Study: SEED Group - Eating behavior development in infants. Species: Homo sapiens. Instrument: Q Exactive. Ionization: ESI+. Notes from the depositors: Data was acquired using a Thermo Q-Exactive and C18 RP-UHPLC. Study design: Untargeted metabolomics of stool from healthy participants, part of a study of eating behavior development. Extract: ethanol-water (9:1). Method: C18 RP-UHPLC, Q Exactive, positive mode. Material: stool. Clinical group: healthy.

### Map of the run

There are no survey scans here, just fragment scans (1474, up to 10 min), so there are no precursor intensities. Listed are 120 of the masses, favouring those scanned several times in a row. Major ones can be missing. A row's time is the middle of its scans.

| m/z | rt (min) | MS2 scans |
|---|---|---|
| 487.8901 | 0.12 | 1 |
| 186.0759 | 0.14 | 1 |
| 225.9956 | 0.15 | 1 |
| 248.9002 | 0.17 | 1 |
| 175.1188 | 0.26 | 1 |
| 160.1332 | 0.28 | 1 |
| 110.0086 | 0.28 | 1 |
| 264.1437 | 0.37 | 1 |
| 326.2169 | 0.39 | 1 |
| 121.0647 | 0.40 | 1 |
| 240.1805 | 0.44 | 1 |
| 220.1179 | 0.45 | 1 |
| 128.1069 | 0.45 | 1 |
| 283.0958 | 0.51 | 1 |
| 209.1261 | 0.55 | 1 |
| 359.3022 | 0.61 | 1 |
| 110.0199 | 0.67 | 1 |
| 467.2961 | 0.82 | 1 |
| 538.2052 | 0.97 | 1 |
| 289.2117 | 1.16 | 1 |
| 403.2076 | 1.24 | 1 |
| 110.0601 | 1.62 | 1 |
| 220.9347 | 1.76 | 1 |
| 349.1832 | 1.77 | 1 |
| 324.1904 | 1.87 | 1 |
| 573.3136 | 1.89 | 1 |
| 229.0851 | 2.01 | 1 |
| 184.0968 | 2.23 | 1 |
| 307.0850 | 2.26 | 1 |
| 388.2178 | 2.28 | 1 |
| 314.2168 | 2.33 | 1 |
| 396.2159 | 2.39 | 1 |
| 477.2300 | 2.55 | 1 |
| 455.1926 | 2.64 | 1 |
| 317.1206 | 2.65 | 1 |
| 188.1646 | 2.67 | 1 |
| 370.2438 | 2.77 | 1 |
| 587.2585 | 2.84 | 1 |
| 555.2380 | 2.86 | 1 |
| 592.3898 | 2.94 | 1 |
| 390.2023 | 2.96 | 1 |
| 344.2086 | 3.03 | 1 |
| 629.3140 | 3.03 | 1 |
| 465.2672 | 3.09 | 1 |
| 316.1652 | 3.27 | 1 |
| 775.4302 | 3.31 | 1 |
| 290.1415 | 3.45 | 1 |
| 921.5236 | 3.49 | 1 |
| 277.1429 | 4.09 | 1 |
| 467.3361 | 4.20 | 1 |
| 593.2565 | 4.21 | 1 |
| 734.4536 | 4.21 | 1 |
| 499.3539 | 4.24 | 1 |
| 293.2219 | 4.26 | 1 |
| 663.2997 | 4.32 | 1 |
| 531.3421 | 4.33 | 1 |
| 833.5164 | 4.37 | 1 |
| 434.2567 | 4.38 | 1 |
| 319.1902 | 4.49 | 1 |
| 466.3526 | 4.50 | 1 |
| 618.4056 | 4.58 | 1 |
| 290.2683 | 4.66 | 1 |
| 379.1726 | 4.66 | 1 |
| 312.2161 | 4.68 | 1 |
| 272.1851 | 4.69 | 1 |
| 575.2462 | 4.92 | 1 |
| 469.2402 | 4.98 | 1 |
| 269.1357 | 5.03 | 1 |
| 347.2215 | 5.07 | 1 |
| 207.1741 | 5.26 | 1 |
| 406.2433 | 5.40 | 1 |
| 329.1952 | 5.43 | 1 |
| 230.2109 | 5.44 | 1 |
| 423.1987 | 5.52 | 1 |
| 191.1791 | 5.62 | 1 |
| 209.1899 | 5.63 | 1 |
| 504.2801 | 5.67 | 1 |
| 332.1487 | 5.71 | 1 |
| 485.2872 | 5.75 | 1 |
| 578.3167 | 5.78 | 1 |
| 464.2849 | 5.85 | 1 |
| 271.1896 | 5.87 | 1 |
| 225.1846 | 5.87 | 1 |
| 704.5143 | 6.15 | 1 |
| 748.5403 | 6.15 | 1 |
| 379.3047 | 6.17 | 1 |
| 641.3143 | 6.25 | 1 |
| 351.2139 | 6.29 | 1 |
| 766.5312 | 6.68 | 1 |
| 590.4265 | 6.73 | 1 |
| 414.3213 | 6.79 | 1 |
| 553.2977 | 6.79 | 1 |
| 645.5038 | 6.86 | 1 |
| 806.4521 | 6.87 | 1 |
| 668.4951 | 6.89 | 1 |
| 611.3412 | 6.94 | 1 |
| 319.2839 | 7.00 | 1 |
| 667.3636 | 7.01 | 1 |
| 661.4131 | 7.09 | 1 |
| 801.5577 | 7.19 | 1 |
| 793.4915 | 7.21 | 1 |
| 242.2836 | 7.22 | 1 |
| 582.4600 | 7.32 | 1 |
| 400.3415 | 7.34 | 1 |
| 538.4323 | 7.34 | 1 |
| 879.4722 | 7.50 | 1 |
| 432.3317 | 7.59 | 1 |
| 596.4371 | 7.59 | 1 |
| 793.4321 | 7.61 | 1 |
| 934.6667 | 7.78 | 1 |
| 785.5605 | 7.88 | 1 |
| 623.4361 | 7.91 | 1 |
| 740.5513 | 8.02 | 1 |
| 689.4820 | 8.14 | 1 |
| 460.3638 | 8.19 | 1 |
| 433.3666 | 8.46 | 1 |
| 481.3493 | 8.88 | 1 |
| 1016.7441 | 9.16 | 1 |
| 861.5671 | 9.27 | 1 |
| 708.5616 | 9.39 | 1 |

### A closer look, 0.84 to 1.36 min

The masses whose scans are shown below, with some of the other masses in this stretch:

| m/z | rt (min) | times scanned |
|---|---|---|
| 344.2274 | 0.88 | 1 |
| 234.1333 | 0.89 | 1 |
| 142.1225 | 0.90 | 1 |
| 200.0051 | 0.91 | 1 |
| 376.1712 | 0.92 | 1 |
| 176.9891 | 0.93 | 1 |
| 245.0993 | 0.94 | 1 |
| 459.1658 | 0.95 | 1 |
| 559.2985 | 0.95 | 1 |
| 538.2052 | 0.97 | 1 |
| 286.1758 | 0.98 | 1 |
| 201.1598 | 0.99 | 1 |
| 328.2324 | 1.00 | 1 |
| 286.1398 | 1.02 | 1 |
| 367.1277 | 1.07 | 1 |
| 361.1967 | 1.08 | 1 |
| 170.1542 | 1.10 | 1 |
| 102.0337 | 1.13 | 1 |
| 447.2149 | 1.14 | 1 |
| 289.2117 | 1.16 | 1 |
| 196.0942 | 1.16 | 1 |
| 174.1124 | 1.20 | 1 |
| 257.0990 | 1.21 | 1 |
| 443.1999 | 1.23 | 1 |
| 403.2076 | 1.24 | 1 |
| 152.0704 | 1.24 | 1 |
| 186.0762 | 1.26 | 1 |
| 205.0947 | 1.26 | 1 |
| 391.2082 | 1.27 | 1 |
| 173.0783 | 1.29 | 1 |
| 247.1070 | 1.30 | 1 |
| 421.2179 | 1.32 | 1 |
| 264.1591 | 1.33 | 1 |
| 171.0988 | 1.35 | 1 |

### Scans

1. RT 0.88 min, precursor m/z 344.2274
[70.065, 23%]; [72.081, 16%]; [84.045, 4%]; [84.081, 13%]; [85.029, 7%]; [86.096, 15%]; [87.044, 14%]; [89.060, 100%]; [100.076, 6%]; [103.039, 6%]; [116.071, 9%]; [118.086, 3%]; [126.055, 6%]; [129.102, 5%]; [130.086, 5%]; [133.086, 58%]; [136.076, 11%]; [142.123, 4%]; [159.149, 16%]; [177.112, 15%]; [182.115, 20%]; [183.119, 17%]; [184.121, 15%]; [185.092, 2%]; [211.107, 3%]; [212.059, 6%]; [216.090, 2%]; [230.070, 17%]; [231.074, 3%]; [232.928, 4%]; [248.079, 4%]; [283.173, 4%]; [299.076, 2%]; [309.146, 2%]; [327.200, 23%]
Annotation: Ion formula C14H34NO8+; adduct and structure open. (p = 1.00).
Peaks: 85.029 C4H5O2+; 87.044 C4H7O2+; 89.060 C4H9O2+; 103.039 C4H7O3+; 177.112 C8H17O4+; 327.200 C14H31O8+ loss of NH3

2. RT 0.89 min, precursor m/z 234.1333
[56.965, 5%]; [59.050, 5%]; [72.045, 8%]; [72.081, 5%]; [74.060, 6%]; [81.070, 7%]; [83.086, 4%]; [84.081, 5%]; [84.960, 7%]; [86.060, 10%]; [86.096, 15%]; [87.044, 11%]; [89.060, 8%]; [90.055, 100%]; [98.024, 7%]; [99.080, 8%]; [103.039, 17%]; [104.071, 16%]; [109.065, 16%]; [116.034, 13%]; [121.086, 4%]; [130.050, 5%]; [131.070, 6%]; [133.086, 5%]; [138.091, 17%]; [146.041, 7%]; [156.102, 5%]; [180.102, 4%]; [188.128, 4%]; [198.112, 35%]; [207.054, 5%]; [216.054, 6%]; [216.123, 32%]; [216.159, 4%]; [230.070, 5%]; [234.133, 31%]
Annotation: Likely formula C10H19NO5 ([M+H]+, ion C10H20NO5+). (p = 0.99).
Chance of each structure for C10H19NO5 [M+H]+: CC(O)C(C)(C)C(O)C(=O)NCCC(=O)O 0.15; none of these 0.85
Peaks: 59.050 C3H7O+ loss of C7H13NO4; 72.045 C3H6NO+ loss of C7H14O4; 72.081 C4H10N+ loss of C6H10O5; 74.060 C3H8NO+ loss of C7H12O4; 81.070 C6H9+ loss of C4H11NO5; 83.086 C6H11+ loss of C4H9NO5; 84.081 C5H10N+ loss of C5H10O5; 86.060 C4H8NO+ loss of C6H12O4; 86.096 C5H12N+ loss of C5H8O5; 87.044 C4H7O2+ loss of C6H13NO3; 89.060 C4H9O2+ loss of C6H11NO3; 90.055 C3H8NO2+ loss of C7H12O3; 98.024 C4H4NO2+; 99.080 C6H11O+ loss of C4H9NO4; 103.039 C4H7O3+ loss of C6H13NO2; 104.071 C4H10NO2+ loss of C6H10O3; 109.065 C7H9O+; 116.034 C4H6NO3+ loss of C6H14O2; 121.086 C5H13O3+ loss of C5H7NO2; 130.050 C5H8NO3+ loss of C5H12O2; 131.070 C6H11O3+ loss of C4H9NO2; 138.091 C8H12NO+; 156.102 C8H14NO2+ loss of C2H6O3; 198.112 C10H16NO3+ loss of 2 H2O; 216.123 C10H18NO4+ loss of H2O; 234.133 C10H20NO5+ precursor

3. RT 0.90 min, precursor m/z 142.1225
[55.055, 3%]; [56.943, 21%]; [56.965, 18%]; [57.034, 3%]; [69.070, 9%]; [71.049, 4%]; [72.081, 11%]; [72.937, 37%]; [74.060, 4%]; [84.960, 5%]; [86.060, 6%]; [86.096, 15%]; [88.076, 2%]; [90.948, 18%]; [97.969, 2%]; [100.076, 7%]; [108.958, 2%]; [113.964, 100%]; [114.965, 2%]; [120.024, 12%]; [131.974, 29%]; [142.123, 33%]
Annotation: Ion formula C8H16NO+; adduct and structure open. Some main peaks are unassigned, so the spectrum may be mixed.

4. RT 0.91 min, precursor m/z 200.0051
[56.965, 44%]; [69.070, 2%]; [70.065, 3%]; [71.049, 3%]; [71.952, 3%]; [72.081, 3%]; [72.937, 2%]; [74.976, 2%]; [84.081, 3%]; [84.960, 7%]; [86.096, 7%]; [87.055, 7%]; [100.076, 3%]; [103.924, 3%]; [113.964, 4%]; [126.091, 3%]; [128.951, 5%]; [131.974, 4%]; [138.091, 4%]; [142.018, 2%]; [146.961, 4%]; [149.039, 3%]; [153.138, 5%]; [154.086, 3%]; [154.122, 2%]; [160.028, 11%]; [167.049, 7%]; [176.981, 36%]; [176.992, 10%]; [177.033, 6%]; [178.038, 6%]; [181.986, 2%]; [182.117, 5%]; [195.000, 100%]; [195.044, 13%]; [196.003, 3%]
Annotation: Reads as calcium adduct ion (CaC6H10NO2S+). (p = 0.52)

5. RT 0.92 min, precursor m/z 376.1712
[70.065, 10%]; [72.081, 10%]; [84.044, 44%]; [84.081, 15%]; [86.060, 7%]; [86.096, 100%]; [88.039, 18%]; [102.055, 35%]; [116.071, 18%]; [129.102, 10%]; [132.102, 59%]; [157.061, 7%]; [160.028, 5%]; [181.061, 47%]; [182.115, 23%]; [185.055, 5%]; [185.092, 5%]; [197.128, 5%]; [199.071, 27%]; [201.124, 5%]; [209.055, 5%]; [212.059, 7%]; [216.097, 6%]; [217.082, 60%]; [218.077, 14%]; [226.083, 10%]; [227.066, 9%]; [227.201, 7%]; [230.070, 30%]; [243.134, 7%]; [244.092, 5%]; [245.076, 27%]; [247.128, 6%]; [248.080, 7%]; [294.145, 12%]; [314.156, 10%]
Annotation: Likely formula C15H25N3O8 ([M+H]+, ion C15H26N3O8+). (p = 0.95). Likely class: Polypeptides.
Chance of each structure for C15H25N3O8 [M+H]+: Asp-Glu-Leu, CC(C)CC(NC(=O)C(CCC(=O)O)NC(=O)C(N)CC(=O)O)C(=O)O 0.10; Asp-Glu-Ile, CCC(C)C(NC(=O)C(CCC(=O)O)NC(=O)C(N)CC(=O)O)C(=O)O 0.07; Glu-Asp-Ile, CCC(C)C(NC(=O)C(CC(=O)O)NC(=O)C(N)CCC(=O)O)C(=O)O 0.04; none of these 0.79
Peaks: 70.065 C4H8N+; 72.081 C4H10N+; 84.044 C4H6NO+; 84.081 C5H10N+; 86.060 C4H8NO+; 86.096 C5H12N+; 88.039 C3H6NO2+; 102.055 C4H8NO2+; 116.071 C5H10NO2+; 129.102 C6H13N2O+; 132.102 C6H14NO2+; 157.061 C6H9N2O3+; 181.061 C8H9N2O3+ loss of C7H17NO5; 185.055 C7H9N2O4+ loss of C8H17NO4; 185.092 C8H13N2O3+ loss of C7H13NO5; 197.128 C10H17N2O2+ loss of C5H9NO6; 199.071 C8H11N2O4+ loss of C7H15NO4; 201.124 C9H17N2O3+ loss of C6H9NO5; 216.097 C8H14N3O4+ loss of C7H12O4; 217.082 C8H13N2O5+ loss of C7H13NO3; 218.077 C7H12N3O5+ loss of C8H14O3; 226.083 C11H14O5+•; 227.066 C9H11N2O5+ loss of C6H15NO3; 243.134 C11H19N2O4+ loss of C4H7NO4; 244.092 C9H14N3O5+ loss of C6H12O3; 245.076 C9H13N2O6+ loss of C6H13NO2; 247.128 C10H19N2O5+ loss of C5H7NO3; 294.145 C14H20N3O4+

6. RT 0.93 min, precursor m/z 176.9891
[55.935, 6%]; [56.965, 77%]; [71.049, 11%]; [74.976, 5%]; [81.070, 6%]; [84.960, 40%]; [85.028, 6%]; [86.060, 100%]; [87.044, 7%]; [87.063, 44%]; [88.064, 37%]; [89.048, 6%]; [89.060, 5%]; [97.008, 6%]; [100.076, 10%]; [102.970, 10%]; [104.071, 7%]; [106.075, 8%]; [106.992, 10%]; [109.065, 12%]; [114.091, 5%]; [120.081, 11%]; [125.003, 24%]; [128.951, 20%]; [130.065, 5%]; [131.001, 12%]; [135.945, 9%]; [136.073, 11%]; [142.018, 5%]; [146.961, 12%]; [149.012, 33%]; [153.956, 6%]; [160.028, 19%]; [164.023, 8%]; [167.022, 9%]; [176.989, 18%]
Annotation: Reads as calcium adduct ion (CaC4H9O3S+). A better scan would help confirm this. (p = 0.69)

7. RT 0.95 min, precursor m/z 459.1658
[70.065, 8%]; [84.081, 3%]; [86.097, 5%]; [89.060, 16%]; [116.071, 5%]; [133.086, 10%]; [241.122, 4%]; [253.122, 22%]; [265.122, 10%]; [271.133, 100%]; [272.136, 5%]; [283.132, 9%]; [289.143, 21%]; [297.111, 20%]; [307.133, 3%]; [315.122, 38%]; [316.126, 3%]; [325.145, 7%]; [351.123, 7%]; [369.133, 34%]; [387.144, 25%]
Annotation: Small ions: 89.060 C4H9O2+, 70.065 C4H8N+. Candidate ion formulas, none certain: C25H23N4O5+, score 0.26. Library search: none.

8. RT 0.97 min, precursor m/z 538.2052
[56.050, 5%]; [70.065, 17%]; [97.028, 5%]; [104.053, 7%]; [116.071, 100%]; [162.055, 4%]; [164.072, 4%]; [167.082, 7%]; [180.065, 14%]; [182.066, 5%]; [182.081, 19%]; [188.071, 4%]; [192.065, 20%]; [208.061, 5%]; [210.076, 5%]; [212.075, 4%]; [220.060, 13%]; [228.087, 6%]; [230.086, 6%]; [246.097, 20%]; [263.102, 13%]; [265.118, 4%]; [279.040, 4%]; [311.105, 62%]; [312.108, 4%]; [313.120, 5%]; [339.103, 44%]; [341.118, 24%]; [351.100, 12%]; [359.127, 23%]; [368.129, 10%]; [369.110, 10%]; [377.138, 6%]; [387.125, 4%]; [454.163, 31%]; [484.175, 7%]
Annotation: Likely formula C21H35N3O11S ([M+H]+, ion C21H36N3O11S+). (p = 0.91).
Chance of each structure for C21H35N3O11S [M+H]+: CSCCC(NC(=O)C(CCC(=O)O)NCC(=O)C(O)C(O)C(O)CO)C(=O)N1CCCC1C(=O)O (in silico) 0.21; none of these 0.79
Peaks: 56.050 C3H6N+; 70.065 C4H8N+; 97.028 C5H5O2+; 104.053 C4H10NS+; 116.071 C5H10NO2+; 162.055 C9H8NO2+; 164.072 C9H10NO2+; 167.082 C8H11N2O2+; 180.065 C9H10NO3+; 182.066 C5H12NO6+; 182.081 C9H12NO3+; 188.071 C11H10NO2+; 192.065 C10H10NO3+; 208.061 C10H10NO4+; 210.076 C10H12NO4+; 220.060 C11H10NO4+; 228.087 C10H14NO5+; 230.086 C6H16NO8+; 246.097 C10H16NO6+; 263.102 C13H15N2O4+; 265.118 C13H17N2O4+; 339.103 C11H19N2O10+ loss of C10H17NOS; 359.127 C15H23N2O6S+ loss of C6H13NO5; 377.138 C15H25N2O7S+ loss of C6H11NO4; 454.163 C20H28N3O7S+; 484.175 C21H30N3O8S+ loss of 3 H2O

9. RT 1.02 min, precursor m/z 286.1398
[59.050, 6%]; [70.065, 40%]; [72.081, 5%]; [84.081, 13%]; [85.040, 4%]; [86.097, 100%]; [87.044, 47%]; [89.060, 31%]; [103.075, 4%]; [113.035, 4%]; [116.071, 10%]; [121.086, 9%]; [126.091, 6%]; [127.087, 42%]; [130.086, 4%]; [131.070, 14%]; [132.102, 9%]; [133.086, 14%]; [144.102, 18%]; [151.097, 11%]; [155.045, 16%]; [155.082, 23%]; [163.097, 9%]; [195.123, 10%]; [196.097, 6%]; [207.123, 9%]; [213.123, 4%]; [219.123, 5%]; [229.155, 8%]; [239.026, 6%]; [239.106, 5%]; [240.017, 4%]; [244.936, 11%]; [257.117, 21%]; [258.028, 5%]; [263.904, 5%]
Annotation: Likely formula C12H19N3O5 ([M+H]+, ion C12H20N3O5+). (p = 0.77).
Chance of each structure for C12H19N3O5 [M+H]+: Glycyl-prolyl-hydroxyproline, NCC(=O)N1CCCC1C(=O)N1CC(O)CC1C(=O)O 0.13; none of these 0.87
Peaks: 59.050 C3H7O+; 70.065 C4H8N+; 72.081 C4H10N+; 84.081 C5H10N+; 85.040 C3H5N2O+; 86.097 C5H12N+; 87.044 C4H7O2+ loss of C8H13N3O3; 89.060 C4H9O2+ loss of C8H11N3O3; 103.075 C5H11O2+ loss of C7H9N3O3; 113.035 C4H5N2O2+ loss of C8H15NO3; 116.071 C5H10NO2+ loss of C7H10N2O3; 121.086 C5H13O3+ loss of C7H7N3O2; 126.091 C7H12NO+ loss of C5H8N2O4; 127.087 C6H11N2O+ loss of C6H9NO4; 130.086 C6H12NO2+ loss of C6H8N2O3; 131.070 C6H11O3+ loss of C6H9N3O2; 132.102 C6H14NO2+ loss of C6H6N2O3; 144.102 C7H14NO2+ loss of C5H6N2O3; 151.097 C6H15O4+ loss of C6H5N3O; 155.045 C6H7N2O3+ loss of C6H13NO2; 155.082 C7H11N2O2+ loss of C5H9NO3; 163.097 C7H15O4+ loss of C5H5N3O; 196.097 C10H14NO3+ loss of C2H6N2O2; 213.123 C10H17N2O3+ loss of C2H3NO2; 219.123 C10H19O5+ loss of C2HN3

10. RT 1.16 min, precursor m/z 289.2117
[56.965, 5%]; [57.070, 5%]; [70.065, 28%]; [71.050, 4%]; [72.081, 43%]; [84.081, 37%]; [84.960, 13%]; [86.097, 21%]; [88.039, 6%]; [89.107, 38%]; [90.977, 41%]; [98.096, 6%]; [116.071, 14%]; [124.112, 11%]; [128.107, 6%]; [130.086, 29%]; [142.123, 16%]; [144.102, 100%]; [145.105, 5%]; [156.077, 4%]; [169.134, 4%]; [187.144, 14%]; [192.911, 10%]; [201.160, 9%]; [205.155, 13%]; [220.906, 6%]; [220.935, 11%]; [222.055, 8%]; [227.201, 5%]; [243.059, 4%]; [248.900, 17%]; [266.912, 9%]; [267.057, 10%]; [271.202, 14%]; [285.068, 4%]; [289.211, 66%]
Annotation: Likely formula C14H28N2O4 ([M+H]+, ion C14H29N2O4+). (p = 0.81).
Peaks: 57.070 C4H9+; 70.065 C4H8N+; 71.050 C4H7O+; 72.081 C4H10N+; 84.081 C5H10N+; 86.097 C5H12N+; 88.039 C3H6NO2+; 89.107 C4H13N2+; 98.096 C6H12N+ loss of C8H17NO4; 116.071 C5H10NO2+ loss of C9H19NO2; 124.112 C8H14N+ loss of C6H15NO4; 128.107 C7H14NO+ loss of C7H15NO3; 130.086 C6H12NO2+ loss of C8H17NO2; 142.123 C8H16NO+ loss of C6H13NO3; 144.102 C7H14NO2+ loss of C7H15NO2; 169.134 C9H17N2O+ loss of C5H12O3; 187.144 C9H19N2O2+ loss of C5H10O2; 201.160 C10H21N2O2+ loss of C4H8O2; 205.155 C9H21N2O3+ loss of C5H8O; 271.202 C14H27N2O3+ loss of H2O; 289.211 C14H29N2O4+ precursor

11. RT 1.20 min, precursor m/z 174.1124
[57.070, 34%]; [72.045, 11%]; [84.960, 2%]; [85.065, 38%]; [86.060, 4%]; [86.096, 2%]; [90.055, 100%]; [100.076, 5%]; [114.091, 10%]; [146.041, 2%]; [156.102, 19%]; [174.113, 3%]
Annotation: Likely formula C8H15NO3 ([M+H]+, ion C8H16NO3+). (p = 1.00).
Peaks: 57.070 C4H9+ loss of C4H7NO3; 72.045 C3H6NO+ loss of C5H10O2; 85.065 C5H9O+ loss of C3H7NO2; 90.055 C3H8NO2+ loss of C5H8O; 100.076 C5H10NO+ loss of C3H6O2; 114.091 C6H12NO+ loss of C2H4O2; 156.102 C8H14NO2+ loss of H2O; 174.113 C8H16NO3+ precursor

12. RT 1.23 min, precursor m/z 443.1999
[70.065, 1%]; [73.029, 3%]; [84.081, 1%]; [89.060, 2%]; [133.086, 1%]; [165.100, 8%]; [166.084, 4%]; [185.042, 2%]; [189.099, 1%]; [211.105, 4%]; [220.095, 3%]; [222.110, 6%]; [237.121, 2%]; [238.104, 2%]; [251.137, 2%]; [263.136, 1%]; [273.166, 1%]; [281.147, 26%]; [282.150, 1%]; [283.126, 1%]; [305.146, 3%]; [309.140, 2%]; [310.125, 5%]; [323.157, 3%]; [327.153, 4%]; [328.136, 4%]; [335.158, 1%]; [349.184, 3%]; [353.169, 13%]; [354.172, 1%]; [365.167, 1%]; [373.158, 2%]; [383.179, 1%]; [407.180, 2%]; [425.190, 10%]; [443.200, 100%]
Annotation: Likely formula C18H32N2O9 ([M+Na]+, ion C18H32N2NaO9+). (p = 0.84).
Peaks: 73.029 C3H5O2+; 84.081 C5H10N+; 89.060 C4H9O2+; 165.100 C7H14N2NaO+; 166.084 C7H13NNaO2+; 185.042 C6H10NaO5+; 211.105 C8H16N2NaO3+; 220.095 C10H15NNaO3+; 222.110 C10H17NNaO3+; 237.121 C10H18N2NaO3+; 238.104 C10H17NNaO4+; 251.137 C11H20N2NaO3+ loss of C7H12O6; 263.136 C12H20N2NaO3+ loss of C6H12O6; 281.147 C12H22N2NaO4+ loss of C6H10O5; 283.126 C11H20N2NaO5+ loss of C7H12O4; 305.146 C14H22N2NaO4+ loss of C4H10O5; 310.125 C13H21NNaO6+ loss of C5H11NO3; 323.157 C14H24N2NaO5+ loss of C4H8O4; 327.153 C13H24N2NaO6+ loss of C5H8O3; 328.136 C13H23NNaO7+ loss of C5H9NO2; 349.184 C14H30NaO8+ loss of C4H2N2O; 353.169 C15H26N2NaO6+ loss of C3H6O3; 365.167 C16H26N2NaO6+ loss of C2H6O3; 373.158 C14H26N2NaO8+ loss of C4H6O; 425.190 C18H30N2NaO8+ loss of H2O; 443.200 C18H32N2NaO9+ precursor

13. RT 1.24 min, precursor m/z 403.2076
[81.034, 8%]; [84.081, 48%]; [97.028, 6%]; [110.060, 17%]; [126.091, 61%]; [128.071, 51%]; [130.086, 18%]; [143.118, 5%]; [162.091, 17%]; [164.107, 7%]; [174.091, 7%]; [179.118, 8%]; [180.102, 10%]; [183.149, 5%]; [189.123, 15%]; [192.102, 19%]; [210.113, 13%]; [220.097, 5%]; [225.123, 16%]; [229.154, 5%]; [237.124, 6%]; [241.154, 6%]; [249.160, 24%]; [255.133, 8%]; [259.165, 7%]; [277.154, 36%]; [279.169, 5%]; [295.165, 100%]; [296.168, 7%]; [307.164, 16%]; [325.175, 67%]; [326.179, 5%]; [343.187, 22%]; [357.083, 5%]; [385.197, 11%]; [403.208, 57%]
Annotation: Neutral losses: H2O to 385.197, C2H4O2 to 343.187. Candidate ion formulas, none certain: C18H31N2O8+, score 0.87. The first would be C18H30N2O8 as [M+H]+. Under C18H31N2O8+: assigned product ions: 385.197 C18H29N2O7+, 343.187 C16H27N2O6+, 325.175 C16H25N2O5+, 307.164 C16H23N2O4+, 295.165 C15H23N2O4+, 279.169 C15H23N2O3+, 277.154 C15H21N2O3+, 259.165 C12H23N2O4+, 255.133 C12H19N2O4+, 249.160 C14H21N2O2+, 241.154 C12H21N2O3+, 237.124 C12H17N2O3+, 229.154 C11H21N2O3+, 225.123 C11H17N2O3+, 220.097 C12H14NO3+, 210.113 C11H16NO3+, 192.102 C11H14NO2+, 189.123 C8H17N2O3+, 183.149 C10H19N2O+, 180.102 C10H14NO2+, 179.118 C10H15N2O+, 174.091 C11H12NO+, 164.107 C10H14NO+, 162.091 C10H12NO+, 143.118 C7H15N2O+, 130.086 C6H12NO2+, 128.071 C6H10NO2+, 126.091 C7H12NO+, 110.060 C6H8NO+, 97.028 C5H5O2+, 84.081 C5H10N+, 81.034 C5H5O+. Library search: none.

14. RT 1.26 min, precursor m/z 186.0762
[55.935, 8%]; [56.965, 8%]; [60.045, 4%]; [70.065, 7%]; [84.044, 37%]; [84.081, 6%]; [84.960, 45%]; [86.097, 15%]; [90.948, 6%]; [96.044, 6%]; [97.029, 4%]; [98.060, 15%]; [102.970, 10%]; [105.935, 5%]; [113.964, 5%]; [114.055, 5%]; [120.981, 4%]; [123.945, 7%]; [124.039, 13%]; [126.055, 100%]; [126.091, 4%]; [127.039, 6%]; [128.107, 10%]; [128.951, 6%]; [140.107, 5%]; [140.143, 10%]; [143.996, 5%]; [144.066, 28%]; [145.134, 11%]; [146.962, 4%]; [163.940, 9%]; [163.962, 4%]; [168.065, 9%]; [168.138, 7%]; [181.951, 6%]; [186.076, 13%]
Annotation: Ion formula C8H12NO4+; adduct and structure open. (p = 1.00).
Chance of each structure for C8H13NO5 [M+H-H2O]+: CC(=O)NC1C2OCC(O2)C(O)C1O 0.17; none of these 0.83
Peaks: 60.045 C2H6NO+ loss of C6H6O3; 70.065 C4H8N+ loss of C4H4O4; 84.044 C4H6NO+ loss of C4H6O3; 84.081 C5H10N+ loss of C3H2O4; 86.097 C5H12N+ loss of C3O4; 96.044 C5H6NO+ loss of C3H6O3; 97.029 C5H5O2+ loss of C3H7NO2; 98.060 C5H8NO+ loss of C3H4O3; 114.055 C5H8NO2+ loss of C3H4O2; 124.039 C6H6NO2+ loss of C2H6O2; 126.055 C6H8NO2+ loss of C2H4O2; 127.039 C6H7O3+ loss of C2H5NO; 144.066 C6H10NO3+ loss of C2H2O; 168.065 C8H10NO3+ loss of H2O; 186.076 C8H12NO4+ precursor

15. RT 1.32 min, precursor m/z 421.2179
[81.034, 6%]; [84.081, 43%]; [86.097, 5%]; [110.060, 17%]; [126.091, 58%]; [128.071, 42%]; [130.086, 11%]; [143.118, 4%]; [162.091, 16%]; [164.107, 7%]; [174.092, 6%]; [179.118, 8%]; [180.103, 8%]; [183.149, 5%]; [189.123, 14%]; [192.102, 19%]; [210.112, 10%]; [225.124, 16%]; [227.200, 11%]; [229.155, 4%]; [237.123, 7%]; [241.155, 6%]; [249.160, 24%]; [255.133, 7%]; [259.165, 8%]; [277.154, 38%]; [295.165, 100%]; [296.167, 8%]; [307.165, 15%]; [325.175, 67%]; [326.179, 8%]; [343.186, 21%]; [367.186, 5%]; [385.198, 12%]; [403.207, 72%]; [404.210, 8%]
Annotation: Likely formula C18H32N2O9 ([M+H]+, ion C18H33N2O9+). (p = 0.76).
Peaks: 81.034 C5H5O+; 84.081 C5H10N+; 86.097 C5H12N+; 110.060 C6H8NO+; 126.091 C7H12NO+; 128.071 C6H10NO2+; 130.086 C6H12NO2+; 143.118 C7H15N2O+; 162.091 C10H12NO+; 164.107 C10H14NO+; 174.092 C11H12NO+; 179.118 C10H15N2O+; 180.103 C10H14NO2+; 183.149 C10H19N2O+; 189.123 C8H17N2O3+; 192.102 C11H14NO2+; 210.112 C11H16NO3+; 225.124 C11H17N2O3+ loss of C7H16O6; 227.200 C14H27O2+ loss of C4H6N2O7; 229.155 C11H21N2O3+ loss of C7H12O6; 241.155 C12H21N2O3+ loss of C6H12O6; 255.133 C12H19N2O4+ loss of C6H14O5; 259.165 C12H23N2O4+ loss of C6H10O5; 277.154 C15H21N2O3+; 295.165 C15H23N2O4+; 307.165 C16H23N2O4+; 325.175 C16H25N2O5+; 343.186 C16H27N2O6+ loss of C2H6O3; 367.186 C18H27N2O6+ loss of 3 H2O; 385.198 C18H29N2O7+ loss of 2 H2O; 403.207 C18H31N2O8+ loss of H2O

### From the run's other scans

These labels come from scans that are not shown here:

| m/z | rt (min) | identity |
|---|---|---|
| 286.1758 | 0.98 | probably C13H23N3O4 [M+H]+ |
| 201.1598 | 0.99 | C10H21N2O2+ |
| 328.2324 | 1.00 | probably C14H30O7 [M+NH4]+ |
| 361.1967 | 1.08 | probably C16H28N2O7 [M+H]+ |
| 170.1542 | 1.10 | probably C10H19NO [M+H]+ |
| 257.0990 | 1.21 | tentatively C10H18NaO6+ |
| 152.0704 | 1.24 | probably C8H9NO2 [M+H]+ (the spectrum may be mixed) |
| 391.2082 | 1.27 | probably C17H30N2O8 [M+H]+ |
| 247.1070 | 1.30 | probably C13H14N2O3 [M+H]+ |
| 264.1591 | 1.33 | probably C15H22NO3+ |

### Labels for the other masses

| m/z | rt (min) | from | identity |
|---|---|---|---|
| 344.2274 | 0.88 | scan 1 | C14H34NO8+ |
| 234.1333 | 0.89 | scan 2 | probably C10H19NO5 [M+H]+ |
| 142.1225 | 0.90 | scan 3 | probably C8H16NO+ (the spectrum may be mixed) |
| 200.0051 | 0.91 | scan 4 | probably a calcium adduct ion |
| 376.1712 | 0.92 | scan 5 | probably C15H25N3O8 [M+H]+ |
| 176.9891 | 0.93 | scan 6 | probably a calcium adduct ion |
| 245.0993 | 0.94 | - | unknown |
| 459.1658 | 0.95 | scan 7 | unknown |
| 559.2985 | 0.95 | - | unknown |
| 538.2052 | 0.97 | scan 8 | probably C21H35N3O11S [M+H]+ |
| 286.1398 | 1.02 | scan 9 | probably C12H19N3O5 [M+H]+ |
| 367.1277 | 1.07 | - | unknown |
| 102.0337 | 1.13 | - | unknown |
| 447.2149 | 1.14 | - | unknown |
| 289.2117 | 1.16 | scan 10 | probably C14H28N2O4 [M+H]+ |
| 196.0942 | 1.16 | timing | probably [M+Na]+ of the molecule that gives 174.1124 (C8H15NO3) |
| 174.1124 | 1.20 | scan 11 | probably C8H15NO3 [M+H]+ |
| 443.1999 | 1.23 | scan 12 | probably C18H32N2O9 [M+Na]+ |
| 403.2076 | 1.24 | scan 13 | unknown |
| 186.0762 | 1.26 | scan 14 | C8H12NO4+ |
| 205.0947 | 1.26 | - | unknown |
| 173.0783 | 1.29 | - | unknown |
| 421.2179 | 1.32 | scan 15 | probably C18H32N2O9 [M+H]+ |
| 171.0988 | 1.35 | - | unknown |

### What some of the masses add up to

- At 1.20 min, 2 masses probably come from one molecule, C8H15NO3: 174.1124 [M+H]+ and 196.0942 [M+Na]+.